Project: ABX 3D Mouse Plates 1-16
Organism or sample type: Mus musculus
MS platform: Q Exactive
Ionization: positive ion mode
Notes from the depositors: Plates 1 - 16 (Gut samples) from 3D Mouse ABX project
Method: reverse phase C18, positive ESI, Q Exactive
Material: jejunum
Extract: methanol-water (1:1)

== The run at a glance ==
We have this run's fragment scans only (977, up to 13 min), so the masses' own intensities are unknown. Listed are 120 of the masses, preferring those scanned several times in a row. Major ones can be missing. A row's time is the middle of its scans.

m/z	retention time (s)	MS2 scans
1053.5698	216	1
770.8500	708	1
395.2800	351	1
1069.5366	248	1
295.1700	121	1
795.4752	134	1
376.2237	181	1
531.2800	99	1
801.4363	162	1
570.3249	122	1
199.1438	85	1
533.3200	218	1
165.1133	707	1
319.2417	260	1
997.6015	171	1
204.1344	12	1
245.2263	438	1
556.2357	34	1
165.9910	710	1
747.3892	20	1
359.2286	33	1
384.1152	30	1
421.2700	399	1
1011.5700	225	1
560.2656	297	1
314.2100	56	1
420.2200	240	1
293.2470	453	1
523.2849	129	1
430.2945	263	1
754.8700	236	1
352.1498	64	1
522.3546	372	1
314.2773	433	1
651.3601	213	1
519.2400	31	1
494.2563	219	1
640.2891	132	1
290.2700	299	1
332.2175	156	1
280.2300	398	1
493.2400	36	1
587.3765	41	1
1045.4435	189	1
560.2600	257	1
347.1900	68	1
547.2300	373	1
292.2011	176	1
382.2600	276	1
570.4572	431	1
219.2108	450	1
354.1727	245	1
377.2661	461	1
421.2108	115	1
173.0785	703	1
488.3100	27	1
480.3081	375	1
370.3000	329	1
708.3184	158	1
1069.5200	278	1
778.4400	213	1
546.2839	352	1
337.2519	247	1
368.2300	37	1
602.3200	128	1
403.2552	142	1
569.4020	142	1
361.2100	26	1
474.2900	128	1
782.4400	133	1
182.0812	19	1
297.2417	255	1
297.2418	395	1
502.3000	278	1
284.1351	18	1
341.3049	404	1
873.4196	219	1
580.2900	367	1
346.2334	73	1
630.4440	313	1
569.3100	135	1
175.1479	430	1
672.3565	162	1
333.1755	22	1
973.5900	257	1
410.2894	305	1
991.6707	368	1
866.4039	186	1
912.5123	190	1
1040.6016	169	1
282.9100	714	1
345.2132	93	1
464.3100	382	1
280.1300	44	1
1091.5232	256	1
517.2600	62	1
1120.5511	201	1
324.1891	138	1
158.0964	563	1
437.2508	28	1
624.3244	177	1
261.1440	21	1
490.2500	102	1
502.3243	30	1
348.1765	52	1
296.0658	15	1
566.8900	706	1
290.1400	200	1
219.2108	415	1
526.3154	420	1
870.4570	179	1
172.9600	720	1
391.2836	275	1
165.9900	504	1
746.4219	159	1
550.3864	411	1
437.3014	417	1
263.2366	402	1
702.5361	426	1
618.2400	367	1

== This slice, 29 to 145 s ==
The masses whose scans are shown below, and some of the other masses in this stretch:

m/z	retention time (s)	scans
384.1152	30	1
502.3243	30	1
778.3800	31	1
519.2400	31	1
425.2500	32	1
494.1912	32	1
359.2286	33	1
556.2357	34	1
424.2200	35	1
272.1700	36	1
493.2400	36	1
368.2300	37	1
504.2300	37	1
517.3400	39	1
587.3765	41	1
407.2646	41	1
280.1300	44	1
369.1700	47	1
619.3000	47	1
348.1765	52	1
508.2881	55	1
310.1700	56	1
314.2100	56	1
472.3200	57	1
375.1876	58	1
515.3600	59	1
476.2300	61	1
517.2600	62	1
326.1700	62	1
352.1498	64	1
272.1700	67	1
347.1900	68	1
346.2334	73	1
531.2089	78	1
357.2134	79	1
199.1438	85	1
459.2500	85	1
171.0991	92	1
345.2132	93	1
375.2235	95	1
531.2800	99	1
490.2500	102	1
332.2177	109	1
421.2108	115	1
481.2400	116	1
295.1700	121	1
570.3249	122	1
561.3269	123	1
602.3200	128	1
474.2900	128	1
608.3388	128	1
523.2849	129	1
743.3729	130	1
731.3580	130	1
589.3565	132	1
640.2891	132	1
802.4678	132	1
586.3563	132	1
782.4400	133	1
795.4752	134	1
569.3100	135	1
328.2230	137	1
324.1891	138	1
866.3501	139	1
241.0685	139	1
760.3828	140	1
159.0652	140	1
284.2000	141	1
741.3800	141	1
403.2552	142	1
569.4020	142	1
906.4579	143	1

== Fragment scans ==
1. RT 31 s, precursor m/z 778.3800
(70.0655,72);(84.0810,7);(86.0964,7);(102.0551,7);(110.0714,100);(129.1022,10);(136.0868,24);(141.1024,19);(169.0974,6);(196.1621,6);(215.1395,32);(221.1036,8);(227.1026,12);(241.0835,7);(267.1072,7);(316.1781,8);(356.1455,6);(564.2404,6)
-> Low-mass fragments fit 141.1024 C7H13N2O+, 136.0868 C7H10N3+, 110.0714 C5H8N3+, 86.0964 C5H12N+, 70.0655 C4H8N+.

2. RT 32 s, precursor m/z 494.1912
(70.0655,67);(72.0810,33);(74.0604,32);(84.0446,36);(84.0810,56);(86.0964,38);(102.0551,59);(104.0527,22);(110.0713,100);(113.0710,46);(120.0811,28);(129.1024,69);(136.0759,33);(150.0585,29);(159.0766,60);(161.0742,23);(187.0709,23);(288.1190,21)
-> Ion C18H32N5O9S+, likely [M+H]+ of C18H31N5O9S; structure open. This scan alone may not settle the call. (p = 0.87).
Candidates for C18H31N5O9S [M+H]+, with the chance of each: CSCCC(NC(=O)CN)C(=O)NC(CCC(=O)O)C(=O)NC(CO)C(=O)NC(C)C(=O)O (in silico) 0.14 | something else 0.86

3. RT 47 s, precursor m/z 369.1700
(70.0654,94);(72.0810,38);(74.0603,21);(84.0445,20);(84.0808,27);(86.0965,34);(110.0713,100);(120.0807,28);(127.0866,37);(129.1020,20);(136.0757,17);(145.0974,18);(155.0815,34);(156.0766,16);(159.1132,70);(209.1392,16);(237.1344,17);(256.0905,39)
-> Low-mass fragments fit 159.1132 C7H15N2O2+, 127.0866 C6H11N2O+, 110.0713 C5H8N3+, 72.0810 C4H10N+, 70.0654 C4H8N+. Ranked ion formulas (unconfirmed): C15H25N6O3S+ 0.16.

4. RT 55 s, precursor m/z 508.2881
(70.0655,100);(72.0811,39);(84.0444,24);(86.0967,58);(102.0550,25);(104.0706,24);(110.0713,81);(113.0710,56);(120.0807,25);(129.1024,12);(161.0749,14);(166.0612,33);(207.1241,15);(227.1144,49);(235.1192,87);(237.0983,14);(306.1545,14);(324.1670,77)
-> Fragment formulas: 324.1670 C14H22N5O4+, 235.1192 C11H15N4O2+, 110.0713 C5H8N3+, 70.0655 C4H8N+. Ion C23H38N7O6+, likely [M+H]+ of C23H37N7O6; structure open. (p = 0.85) Class: Polypeptides.

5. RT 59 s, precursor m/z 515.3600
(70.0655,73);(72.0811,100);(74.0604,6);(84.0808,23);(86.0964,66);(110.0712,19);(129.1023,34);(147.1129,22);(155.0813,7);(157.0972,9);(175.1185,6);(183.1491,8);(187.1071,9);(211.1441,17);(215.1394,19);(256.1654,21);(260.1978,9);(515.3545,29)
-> Low-mass fragments fit 147.1129 C6H15N2O2+, 86.0964 C5H12N+, 84.0808 C5H10N+, 72.0811 C4H10N+, 70.0655 C4H8N+.

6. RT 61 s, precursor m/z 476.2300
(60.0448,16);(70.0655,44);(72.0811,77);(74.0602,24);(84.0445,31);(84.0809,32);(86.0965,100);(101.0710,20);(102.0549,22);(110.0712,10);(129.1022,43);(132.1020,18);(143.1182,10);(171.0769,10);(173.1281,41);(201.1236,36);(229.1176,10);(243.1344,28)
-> Tentative composition C25H34NO8+. This spectrum alone may not be enough to confirm it. (p = 0.52)

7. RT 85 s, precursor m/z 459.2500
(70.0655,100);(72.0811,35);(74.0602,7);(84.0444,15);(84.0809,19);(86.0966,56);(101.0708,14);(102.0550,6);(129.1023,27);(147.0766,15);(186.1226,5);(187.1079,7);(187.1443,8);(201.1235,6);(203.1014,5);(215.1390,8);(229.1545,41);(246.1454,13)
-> Low-mass fragments fit 147.0766 C5H11N2O3+, 86.0966 C5H12N+, 84.0809 C5H10N+, 72.0811 C4H10N+, 70.0655 C4H8N+. Ranked ion formulas (unconfirmed): C25H35N2O6+ 0.12.

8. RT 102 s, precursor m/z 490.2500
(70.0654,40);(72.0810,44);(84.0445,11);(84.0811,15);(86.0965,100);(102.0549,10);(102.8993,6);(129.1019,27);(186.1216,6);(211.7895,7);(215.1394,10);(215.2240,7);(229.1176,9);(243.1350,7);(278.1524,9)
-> Tentative composition C20H36N5O9+. (p = 0.53)

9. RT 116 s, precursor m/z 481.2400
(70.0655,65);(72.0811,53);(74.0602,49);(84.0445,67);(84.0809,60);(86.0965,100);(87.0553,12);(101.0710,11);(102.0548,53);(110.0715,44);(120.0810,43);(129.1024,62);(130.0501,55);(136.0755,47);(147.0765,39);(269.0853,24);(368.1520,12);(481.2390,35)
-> Tentative composition C21H38KN4O6+. Another ion of the same compound would help confirm this. (p = 0.56)

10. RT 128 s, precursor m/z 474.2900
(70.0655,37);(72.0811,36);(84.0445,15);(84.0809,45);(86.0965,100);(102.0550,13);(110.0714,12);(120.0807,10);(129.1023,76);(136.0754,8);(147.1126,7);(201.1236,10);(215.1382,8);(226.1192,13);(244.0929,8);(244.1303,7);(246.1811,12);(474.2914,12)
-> Fragments: 86.0965 C5H12N+, 84.0809 C5H10N+. Tentative composition C21H40N5O7+. (p = 0.89)

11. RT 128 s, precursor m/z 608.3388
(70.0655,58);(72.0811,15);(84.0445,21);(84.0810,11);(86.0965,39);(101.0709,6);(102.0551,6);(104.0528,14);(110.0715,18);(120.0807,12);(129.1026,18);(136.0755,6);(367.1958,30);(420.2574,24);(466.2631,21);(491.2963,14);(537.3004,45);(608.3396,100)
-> Tentative composition C26H47N7NaO8+. (p = 0.71)

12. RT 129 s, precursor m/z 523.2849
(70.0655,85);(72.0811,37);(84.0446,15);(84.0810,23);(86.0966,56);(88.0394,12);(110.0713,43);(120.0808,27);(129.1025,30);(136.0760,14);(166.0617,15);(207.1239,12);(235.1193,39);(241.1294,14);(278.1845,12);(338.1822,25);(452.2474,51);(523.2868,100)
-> Ion C22H40N6NaO7+, likely [M+Na]+ of C22H40N6O7; structure open. (p = 0.73)

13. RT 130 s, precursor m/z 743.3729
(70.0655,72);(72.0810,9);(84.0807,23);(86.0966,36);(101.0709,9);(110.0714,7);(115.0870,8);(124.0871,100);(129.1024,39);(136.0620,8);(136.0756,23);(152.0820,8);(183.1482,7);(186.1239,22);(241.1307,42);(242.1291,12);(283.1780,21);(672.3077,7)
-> Low-mass fragments fit 136.0756 C8H10NO+, 124.0871 C6H10N3+, 86.0966 C5H12N+, 84.0807 C5H10N+, 70.0655 C4H8N+.

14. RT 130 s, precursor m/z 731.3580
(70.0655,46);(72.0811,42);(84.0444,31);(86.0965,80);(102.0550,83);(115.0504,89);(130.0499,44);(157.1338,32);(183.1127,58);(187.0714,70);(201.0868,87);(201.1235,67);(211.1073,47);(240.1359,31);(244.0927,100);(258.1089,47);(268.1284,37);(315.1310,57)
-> Fragment formulas: 244.0927 C9H14N3O5+, 201.0868 C8H13N2O4+, 115.0504 C4H7N2O2+, 102.0550 C4H8NO2+. Ion C30H51N8O13+, likely [M+H]+ of C30H50N8O13; structure open. (p = 0.84) Class: Polypeptides.

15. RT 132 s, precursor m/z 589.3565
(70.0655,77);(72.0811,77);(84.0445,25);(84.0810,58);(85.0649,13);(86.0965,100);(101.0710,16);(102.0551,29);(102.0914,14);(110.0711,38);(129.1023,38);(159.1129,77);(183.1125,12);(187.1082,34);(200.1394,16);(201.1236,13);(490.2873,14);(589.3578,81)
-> Low-mass fragments fit 159.1129 C7H15N2O2+, 86.0965 C5H12N+, 84.0810 C5H10N+, 72.0811 C4H10N+, 70.0655 C4H8N+.

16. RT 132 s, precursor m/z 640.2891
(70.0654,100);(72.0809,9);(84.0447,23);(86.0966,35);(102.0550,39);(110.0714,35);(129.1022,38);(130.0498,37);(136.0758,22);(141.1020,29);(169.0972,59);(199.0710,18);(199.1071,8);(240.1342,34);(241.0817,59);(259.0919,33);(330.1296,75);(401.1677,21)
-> Tentative composition C25H43N7NaO11+. Another ion of the same compound would help confirm this. (p = 0.62)

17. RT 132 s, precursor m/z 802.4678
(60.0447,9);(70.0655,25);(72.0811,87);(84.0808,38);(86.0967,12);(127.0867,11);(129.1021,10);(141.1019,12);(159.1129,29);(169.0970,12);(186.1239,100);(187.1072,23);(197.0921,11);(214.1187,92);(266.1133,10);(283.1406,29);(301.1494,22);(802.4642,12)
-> Low-mass fragments fit 159.1129 C7H15N2O2+, 86.0967 C5H12N+, 84.0808 C5H10N+, 72.0811 C4H10N+, 70.0655 C4H8N+.

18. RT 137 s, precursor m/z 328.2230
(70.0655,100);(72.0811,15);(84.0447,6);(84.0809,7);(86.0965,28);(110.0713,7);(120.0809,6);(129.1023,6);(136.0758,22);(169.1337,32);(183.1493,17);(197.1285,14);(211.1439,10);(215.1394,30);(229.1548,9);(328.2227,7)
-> Assigned ions: 169.1337 C9H17N2O+, 70.0655 C4H8N+. Ion C16H30N3O4+, likely [M+H]+ of C16H29N3O4; structure open. (p = 0.97).
Candidates for C16H29N3O4 [M+H]+, with the chance of each: Ile-Pro-Val, CCC(C)C(N)C(=O)N1CCCC1C(=O)NC(C(=O)O)C(C)C 0.28 | Leu-Pro-Val, CC(C)CC(N)C(=O)N1CCCC1C(=O)NC(C(=O)O)C(C)C 0.10 | CCC(C)C(NC(=O)C1CCCN1C(=O)C(N)C(C)C)C(=O)O 0.03 | something else 0.59

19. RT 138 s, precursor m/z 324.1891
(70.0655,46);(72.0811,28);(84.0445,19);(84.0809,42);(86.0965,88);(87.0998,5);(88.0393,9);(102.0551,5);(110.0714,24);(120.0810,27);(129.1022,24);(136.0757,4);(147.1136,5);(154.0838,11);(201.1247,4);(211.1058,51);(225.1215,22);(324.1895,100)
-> Assigned product ions: 211.1058 C8H16N2NaO3+, 86.0965 C5H12N+, 84.0809 C5H10N+, 70.0655 C4H8N+. Ion C14H27N3NaO4+, likely [M+Na]+ of C14H27N3O4; structure open. (p = 0.81)

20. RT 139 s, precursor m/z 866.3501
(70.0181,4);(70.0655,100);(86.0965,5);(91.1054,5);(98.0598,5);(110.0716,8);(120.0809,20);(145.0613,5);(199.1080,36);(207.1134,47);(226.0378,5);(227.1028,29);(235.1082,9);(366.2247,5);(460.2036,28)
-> Tentative composition C36H52N9O16+. (p = 0.89).
Candidates for C36H51N9O16 [M+H]+, with the chance of each: CC(NC(=O)C(CO)NC(=O)CNC(=O)C(CCC(=O)O)NC(=O)C1CCCN1C(=O)C(CC(=O)O)NC(=O)CNC(=O)C(Cc1ccccc1)NC(=O)C(N)CO)C(=O)O (in silico) 0.16 | something else 0.84

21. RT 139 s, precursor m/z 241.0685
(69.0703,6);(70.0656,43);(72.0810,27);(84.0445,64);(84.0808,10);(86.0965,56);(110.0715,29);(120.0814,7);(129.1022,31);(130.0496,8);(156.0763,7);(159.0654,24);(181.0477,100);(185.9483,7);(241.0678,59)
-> Losses from the precursor: C2H4O2 to 181.0477. Low-mass fragments fit 159.0654 C7H11O4+, 130.0496 C5H8NO3+, 110.0715 C5H8N3+, 84.0445 C4H6NO+, 70.0656 C4H8N+.

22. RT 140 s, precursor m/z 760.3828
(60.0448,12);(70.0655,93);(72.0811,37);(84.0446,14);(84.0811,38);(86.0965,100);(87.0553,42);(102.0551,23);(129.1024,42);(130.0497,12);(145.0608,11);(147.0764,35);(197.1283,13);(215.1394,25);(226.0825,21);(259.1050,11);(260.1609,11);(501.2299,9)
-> Tentative composition C31H54N9O13+. Another ion of the same compound would help confirm this. (p = 0.51)

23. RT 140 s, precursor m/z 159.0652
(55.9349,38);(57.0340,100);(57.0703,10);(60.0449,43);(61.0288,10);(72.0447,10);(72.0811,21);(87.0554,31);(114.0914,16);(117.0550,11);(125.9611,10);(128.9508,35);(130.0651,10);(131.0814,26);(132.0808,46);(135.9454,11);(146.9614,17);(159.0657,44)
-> Losses from the precursor: C2H2O to 117.0550. Tentative composition C7H11O4+. This scan alone may not settle the call.

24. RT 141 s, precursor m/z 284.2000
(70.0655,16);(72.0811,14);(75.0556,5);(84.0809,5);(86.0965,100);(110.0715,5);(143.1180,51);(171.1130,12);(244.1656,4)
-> Low-mass fragments fit 86.0965 C5H12N+, 75.0556 C2H7N2O+, 72.0811 C4H10N+, 70.0655 C4H8N+.

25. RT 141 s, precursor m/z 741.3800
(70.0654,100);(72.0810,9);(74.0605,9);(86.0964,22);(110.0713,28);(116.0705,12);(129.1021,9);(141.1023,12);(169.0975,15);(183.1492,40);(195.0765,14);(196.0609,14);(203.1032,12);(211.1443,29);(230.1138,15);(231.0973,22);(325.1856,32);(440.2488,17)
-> Ion C32H53N8O12+, likely [M+H]+ of C32H52N8O12; structure open. (p = 0.70).
Candidates for C32H52N8O12 [M+H]+, with the chance of each: CC(C)CC(NC(=O)C1CCCN1C(=O)C(C)NC(=O)C(CCC(=O)O)NC(=O)C(N)C(C)O)C(=O)NC(CC(N)=O)C(=O)N1CCCC1C(=O)O (in silico) 0.12 | something else 0.88

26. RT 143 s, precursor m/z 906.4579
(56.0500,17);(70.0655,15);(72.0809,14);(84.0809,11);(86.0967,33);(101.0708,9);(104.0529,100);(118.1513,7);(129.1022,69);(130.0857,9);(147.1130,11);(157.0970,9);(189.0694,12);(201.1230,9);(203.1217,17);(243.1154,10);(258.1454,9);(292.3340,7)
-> Low-mass fragments fit 147.1130 C6H15N2O2+, 86.0967 C5H12N+, 72.0809 C4H10N+, 70.0655 C4H8N+, 56.0500 C3H6N+.

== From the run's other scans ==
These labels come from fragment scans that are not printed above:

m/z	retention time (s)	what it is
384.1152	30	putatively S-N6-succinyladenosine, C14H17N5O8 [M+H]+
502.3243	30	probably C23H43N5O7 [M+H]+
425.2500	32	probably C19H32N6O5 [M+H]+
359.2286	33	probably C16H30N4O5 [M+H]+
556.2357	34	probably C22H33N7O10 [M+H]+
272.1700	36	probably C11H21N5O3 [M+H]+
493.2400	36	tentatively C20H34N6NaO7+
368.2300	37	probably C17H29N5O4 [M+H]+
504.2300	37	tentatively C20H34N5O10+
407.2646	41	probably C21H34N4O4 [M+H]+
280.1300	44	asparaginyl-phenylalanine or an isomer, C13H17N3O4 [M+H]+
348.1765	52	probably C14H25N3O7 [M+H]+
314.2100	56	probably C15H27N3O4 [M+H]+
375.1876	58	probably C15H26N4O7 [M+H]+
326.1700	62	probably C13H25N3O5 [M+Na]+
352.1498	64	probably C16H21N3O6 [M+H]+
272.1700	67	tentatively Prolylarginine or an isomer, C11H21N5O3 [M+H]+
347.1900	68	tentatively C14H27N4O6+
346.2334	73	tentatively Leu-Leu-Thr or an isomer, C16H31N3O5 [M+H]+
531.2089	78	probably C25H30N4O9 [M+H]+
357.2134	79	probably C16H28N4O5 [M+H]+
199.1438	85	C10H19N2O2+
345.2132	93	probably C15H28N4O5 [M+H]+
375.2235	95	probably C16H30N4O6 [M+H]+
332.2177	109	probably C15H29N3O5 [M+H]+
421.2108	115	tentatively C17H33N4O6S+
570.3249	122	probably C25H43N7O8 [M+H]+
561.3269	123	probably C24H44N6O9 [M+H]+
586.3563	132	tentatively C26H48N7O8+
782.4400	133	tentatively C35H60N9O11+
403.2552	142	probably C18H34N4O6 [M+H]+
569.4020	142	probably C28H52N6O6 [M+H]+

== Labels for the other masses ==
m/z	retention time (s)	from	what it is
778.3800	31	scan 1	no label
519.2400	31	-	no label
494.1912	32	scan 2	probably C18H31N5O9S [M+H]+
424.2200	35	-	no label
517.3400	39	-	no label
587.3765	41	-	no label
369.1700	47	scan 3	no label
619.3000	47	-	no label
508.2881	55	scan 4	probably C23H37N7O6 [M+H]+
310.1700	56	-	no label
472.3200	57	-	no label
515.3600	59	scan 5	no label
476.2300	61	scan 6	tentatively C25H34NO8+
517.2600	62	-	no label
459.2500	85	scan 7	no label
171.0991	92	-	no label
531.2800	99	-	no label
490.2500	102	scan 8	tentatively C20H36N5O9+
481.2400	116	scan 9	tentatively C21H38KN4O6+
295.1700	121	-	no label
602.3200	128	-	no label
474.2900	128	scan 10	tentatively C21H40N5O7+
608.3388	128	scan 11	tentatively C26H47N7NaO8+
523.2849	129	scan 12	probably C22H40N6O7 [M+Na]+
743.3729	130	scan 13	no label
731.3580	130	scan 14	probably C30H50N8O13 [M+H]+
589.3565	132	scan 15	no label
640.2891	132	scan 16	tentatively C25H43N7NaO11+
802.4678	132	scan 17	no label
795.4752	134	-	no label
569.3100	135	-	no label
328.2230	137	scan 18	probably C16H29N3O4 [M+H]+
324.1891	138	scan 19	probably C14H27N3O4 [M+Na]+
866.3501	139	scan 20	tentatively C36H52N9O16+
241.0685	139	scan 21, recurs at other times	no label (perhaps background, or a peak's tail)
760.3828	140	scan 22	tentatively C31H54N9O13+
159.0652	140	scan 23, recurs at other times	tentatively C7H11O4+ (perhaps background, or a peak's tail)
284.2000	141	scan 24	no label
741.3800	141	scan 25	probably C32H52N8O12 [M+H]+
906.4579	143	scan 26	no label